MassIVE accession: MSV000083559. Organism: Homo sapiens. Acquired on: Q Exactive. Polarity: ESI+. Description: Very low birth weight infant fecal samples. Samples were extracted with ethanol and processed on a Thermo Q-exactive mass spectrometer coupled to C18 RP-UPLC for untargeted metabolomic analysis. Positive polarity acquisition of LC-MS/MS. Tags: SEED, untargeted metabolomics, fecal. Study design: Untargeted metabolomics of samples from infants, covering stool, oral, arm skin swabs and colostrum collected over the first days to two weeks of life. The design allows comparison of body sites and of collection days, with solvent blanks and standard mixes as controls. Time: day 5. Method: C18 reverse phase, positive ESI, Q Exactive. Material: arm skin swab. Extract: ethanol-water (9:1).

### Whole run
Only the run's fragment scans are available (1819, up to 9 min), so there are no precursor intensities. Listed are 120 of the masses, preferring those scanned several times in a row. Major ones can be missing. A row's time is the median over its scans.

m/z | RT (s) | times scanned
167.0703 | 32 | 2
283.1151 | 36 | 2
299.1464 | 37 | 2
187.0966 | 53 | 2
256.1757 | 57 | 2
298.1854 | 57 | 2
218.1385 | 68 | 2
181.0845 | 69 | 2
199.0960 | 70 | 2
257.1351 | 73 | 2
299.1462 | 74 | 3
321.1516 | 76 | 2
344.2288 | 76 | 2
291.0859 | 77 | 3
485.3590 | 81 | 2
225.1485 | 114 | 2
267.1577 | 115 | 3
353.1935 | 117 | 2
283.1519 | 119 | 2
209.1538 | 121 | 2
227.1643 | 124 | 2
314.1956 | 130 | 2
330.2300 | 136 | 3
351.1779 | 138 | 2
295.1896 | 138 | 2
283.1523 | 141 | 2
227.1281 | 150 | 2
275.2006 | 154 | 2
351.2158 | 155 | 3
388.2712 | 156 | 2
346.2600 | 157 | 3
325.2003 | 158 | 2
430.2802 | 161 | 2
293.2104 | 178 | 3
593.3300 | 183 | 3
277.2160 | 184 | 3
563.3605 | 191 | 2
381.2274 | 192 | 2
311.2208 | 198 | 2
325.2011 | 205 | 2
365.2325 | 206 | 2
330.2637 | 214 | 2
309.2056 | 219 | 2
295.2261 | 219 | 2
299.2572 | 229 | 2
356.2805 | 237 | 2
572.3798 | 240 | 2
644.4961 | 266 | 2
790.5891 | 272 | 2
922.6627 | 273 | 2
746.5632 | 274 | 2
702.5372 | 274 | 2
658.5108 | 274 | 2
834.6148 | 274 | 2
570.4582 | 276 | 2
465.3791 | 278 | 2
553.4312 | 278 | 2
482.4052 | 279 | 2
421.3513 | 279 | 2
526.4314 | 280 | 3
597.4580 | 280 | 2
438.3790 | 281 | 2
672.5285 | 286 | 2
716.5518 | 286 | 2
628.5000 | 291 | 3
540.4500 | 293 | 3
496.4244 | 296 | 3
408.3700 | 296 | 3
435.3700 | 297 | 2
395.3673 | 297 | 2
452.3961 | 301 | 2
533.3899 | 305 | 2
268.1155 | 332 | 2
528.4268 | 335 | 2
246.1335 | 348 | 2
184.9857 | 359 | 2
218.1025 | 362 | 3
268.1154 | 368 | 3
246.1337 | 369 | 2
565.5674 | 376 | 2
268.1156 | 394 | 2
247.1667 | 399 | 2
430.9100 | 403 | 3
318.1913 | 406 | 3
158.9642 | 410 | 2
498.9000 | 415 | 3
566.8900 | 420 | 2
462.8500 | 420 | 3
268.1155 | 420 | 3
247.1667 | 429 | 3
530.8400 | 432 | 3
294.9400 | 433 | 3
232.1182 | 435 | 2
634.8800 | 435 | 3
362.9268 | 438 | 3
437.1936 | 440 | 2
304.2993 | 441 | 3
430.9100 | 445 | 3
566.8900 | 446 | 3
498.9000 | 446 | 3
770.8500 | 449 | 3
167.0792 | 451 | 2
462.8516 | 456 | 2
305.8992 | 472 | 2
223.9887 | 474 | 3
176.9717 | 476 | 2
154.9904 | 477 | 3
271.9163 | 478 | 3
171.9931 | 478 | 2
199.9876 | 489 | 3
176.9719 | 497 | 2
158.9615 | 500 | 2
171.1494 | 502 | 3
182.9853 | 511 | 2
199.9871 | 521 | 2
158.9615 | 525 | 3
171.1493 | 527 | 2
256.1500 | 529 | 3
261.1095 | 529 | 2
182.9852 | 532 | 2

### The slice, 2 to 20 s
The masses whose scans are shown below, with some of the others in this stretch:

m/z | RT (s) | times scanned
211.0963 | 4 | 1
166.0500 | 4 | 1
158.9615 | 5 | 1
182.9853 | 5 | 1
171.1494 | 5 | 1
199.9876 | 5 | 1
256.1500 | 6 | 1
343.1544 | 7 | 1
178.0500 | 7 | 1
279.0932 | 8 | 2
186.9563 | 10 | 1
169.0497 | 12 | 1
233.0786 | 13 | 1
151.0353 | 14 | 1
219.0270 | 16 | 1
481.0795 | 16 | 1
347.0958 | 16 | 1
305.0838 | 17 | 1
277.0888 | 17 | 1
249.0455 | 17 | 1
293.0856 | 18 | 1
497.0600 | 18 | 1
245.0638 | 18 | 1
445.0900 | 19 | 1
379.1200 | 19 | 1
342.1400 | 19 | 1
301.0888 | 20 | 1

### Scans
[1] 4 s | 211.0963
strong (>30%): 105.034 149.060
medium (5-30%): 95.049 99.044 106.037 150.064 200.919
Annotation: [M+H]+ of C11H14O4; a weak lead is 2-(2-Hydroxyethoxy)ethyl benzoate, O=C(OCCOCCO)c1ccccc1 or something close to it. (p = 0.52). Class: Benzene and substituted derivatives.
Fragment ions:
- m/z 149.060 C9H9O2+ (loss of C2H6O2)
- m/z 105.034 C7H5O+
- m/z 99.044 C5H7O2+
- m/z 95.049 C6H7O+
Structure candidates for C11H14O4 [M+H]+, most likely first:
- 2-(2-Hydroxyethoxy)ethyl benzoate, O=C(OCCOCCO)c1ccccc1 (0.44)
- not listed (0.56)

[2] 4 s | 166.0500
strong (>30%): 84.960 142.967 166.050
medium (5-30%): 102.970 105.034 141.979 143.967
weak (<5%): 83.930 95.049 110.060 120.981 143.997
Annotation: Tentative composition C8H8NO3+. A better scan would help confirm this. Much of the strong signal is not assigned to this ion.

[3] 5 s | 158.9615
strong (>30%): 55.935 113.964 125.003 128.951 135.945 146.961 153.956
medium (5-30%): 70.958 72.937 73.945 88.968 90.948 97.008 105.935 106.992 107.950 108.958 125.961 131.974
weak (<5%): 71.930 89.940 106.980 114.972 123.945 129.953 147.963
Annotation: Likely salt cluster ion. (p = 0.80)

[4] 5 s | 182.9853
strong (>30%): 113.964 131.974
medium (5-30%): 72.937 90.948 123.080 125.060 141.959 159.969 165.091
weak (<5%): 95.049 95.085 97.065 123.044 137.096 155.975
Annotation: Likely inorganic or metal-containing ion. (p = 0.80)

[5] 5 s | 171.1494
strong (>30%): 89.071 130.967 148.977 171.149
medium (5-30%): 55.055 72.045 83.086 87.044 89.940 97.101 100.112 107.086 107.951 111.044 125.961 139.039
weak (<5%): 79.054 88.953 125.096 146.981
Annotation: Tentative composition C9H19N2O+. Much of the strong signal is not assigned to this ion.

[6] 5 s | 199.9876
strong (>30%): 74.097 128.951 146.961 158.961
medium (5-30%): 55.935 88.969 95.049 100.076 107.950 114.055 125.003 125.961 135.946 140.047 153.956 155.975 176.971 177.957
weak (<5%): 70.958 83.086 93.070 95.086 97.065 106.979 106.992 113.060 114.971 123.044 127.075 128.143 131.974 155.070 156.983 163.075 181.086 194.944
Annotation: Probably not a sample metabolite as such: iron adduct ion, FeC5H8N2O3+. (p = 0.95)

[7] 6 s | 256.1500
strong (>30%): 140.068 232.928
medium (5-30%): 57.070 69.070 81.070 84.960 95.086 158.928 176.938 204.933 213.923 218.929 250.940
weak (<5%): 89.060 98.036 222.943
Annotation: Fragments with one fitting formula: 69.070 C5H9+, 57.070 C4H9+.

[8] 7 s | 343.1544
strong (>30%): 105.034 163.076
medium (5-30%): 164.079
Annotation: [M+H]+ of C20H22O5; best candidate, uncertain: Di(propylene glycol) dibenzoate, CC(COCC(C)OC(=O)c1ccccc1)OC(=O)c1ccccc1. (p = 0.61).
Fragment ions:
- m/z 163.076 C10H11O2+
- m/z 105.034 C7H5O+
Structure candidates for C20H22O5 [M+H]+, most likely first:
- Di(propylene glycol) dibenzoate, CC(COCC(C)OC(=O)c1ccccc1)OC(=O)c1ccccc1 (0.61)
- 2-(2-benzoyloxypropoxy)propyl benzoate, CC(COC(=O)c1ccccc1)OCC(C)OC(=O)c1ccccc1 (0.11)
- 3-(3-benzoyloxypropoxy)propyl benzoate, O=C(OCCCOCCCOC(=O)c1ccccc1)c1ccccc1 (0.10)
- 2-(1-benzoyloxypropan-2-yloxy)propyl benzoate, CC(COC(=O)c1ccccc1)OC(C)COC(=O)c1ccccc1 (0.09)
- not listed (0.09)

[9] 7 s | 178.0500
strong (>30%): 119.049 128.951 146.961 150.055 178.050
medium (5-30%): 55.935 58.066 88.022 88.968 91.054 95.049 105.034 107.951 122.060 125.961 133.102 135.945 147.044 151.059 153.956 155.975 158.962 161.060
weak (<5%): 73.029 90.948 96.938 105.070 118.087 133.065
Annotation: Tentative composition C9H8NO3+.

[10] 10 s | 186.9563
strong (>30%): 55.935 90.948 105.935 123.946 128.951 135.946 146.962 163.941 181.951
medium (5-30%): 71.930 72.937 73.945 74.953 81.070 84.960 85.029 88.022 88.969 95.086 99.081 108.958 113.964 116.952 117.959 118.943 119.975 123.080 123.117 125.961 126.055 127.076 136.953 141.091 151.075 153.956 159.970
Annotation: Likely inorganic or metal-containing ion. (p = 0.80)

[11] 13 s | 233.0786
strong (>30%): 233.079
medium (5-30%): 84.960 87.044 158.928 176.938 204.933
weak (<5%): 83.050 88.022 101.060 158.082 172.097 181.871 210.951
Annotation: Likely inorganic or metal-containing ion. A better scan would help confirm this. (p = 0.78)

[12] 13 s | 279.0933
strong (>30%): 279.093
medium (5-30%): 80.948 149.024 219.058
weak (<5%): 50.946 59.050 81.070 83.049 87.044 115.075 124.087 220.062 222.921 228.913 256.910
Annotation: The ion is C18H16OP+. A better scan would help confirm this.

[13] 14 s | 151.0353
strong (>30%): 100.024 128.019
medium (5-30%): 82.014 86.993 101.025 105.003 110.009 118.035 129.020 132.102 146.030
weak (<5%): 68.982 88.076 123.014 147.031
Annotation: Probably not a sample metabolite as such: magnesium adduct ion, MgC5H7N2O2+. (p = 0.79)

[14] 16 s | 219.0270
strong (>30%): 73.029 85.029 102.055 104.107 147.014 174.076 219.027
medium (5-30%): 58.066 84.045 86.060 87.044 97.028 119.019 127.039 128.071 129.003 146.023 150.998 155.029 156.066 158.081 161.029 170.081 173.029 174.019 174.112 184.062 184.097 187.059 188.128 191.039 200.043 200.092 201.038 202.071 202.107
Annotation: Tentative composition C6H12KO6+. A better scan would help confirm this.

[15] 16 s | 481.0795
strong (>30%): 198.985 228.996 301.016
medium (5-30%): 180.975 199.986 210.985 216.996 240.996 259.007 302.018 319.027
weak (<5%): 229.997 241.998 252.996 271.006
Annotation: Neutral losses: C6H10O5 to 319.027, C6H12O6 to 301.016.

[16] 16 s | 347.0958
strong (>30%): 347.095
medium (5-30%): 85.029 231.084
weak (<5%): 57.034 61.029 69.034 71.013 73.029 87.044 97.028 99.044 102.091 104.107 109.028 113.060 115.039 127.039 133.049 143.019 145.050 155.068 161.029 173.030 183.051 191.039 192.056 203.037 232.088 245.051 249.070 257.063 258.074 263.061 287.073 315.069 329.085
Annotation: Likely formula C12H20O10 ([M+Na]+, ion C12H20NaO10+). (p = 0.77).
Fragment ions:
- m/z 347.095 C12H20NaO10+ precursor
- m/z 329.085 C12H18NaO9+ (loss of H2O)
- m/z 315.069 C11H16NaO9+ (loss of CH4O)
- m/z 287.073 C10H16NaO8+ (loss of C2H4O2)
- m/z 257.063 C9H14NaO7+ (loss of C3H6O3)
- m/z 245.051 C6H13O10+
- m/z 231.084 C8H16NaO6+
- m/z 183.051 C5H11O7+
- m/z 155.068 C6H12NaO3+
- m/z 145.050 C6H9O4+
- m/z 133.049 C5H9O4+
- m/z 127.039 C6H7O3+
- m/z 115.039 C5H7O3+
- m/z 113.060 C6H9O2+
- m/z 109.028 C6H5O2+
- m/z 99.044 C5H7O2+
- m/z 97.028 C5H5O2+
- m/z 87.044 C4H7O2+
- m/z 85.029 C4H5O2+
- m/z 73.029 C3H5O2+
- m/z 71.013 C3H3O2+
- m/z 69.034 C4H5O+
- m/z 61.029 C2H5O2+
- m/z 57.034 C3H5O+

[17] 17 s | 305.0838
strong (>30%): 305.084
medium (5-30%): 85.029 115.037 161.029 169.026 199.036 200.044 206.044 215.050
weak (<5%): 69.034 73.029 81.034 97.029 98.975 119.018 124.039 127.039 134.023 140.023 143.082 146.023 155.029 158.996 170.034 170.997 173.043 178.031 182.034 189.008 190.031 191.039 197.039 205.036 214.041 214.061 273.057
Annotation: Tentative composition C10H18NaO9+. A better scan would help confirm this.

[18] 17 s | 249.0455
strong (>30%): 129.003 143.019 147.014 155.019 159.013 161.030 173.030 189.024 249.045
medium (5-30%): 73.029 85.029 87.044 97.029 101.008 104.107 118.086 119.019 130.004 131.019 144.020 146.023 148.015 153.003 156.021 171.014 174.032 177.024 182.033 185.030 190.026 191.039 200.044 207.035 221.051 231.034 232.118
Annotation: Neutral losses: CO to 221.051, C2H4O2 to 189.024.

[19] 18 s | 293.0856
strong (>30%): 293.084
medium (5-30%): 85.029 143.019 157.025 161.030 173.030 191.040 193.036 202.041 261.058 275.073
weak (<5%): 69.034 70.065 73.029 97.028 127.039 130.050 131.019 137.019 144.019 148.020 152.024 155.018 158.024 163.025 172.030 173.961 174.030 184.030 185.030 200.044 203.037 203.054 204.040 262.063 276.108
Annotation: Fragments with one fitting formula: 130.050 C5H8NO3+, 85.029 C4H5O2+, 73.029 C3H5O2+, 70.065 C4H8N+, 69.034 C4H5O+.

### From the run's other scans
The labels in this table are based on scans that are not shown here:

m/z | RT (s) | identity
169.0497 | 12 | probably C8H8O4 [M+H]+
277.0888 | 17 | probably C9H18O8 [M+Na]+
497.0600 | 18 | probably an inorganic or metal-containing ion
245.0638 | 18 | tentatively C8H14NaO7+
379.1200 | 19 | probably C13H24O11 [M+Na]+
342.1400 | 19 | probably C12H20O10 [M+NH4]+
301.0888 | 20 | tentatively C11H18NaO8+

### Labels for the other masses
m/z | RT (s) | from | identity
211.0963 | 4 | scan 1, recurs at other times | tentatively 2-(2-Hydroxyethoxy)ethyl benzoate or an isomer, C11H14O4 [M+H]+, usually a lab contaminant (perhaps background, or a peak's tail)
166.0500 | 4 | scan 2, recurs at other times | tentatively C8H8NO3+ (the spectrum may be mixed) (perhaps background, or a peak's tail)
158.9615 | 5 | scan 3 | probably a salt cluster ion
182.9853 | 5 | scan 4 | probably an inorganic or metal-containing ion
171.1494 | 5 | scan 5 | tentatively C9H19N2O+ (the spectrum may be mixed)
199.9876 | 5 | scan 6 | probably an iron adduct ion
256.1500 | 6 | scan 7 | unassigned
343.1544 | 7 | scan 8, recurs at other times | tentatively Di(propylene glycol) dibenzoate, C20H22O5 [M+H]+, usually a lab contaminant (perhaps background, or a peak's tail)
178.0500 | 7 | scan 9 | tentatively C9H8NO3+
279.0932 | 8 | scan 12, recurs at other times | probably C18H16OP+ (perhaps background, or a peak's tail)
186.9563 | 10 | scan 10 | probably an inorganic or metal-containing ion
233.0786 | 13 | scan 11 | probably an inorganic or metal-containing ion
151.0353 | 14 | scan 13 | probably a magnesium adduct ion
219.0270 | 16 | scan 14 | tentatively C6H12KO6+
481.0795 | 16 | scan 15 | unassigned
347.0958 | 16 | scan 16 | probably C12H20O10 [M+Na]+
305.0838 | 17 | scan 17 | tentatively C10H18NaO9+
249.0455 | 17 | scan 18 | unassigned
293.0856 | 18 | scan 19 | unassigned
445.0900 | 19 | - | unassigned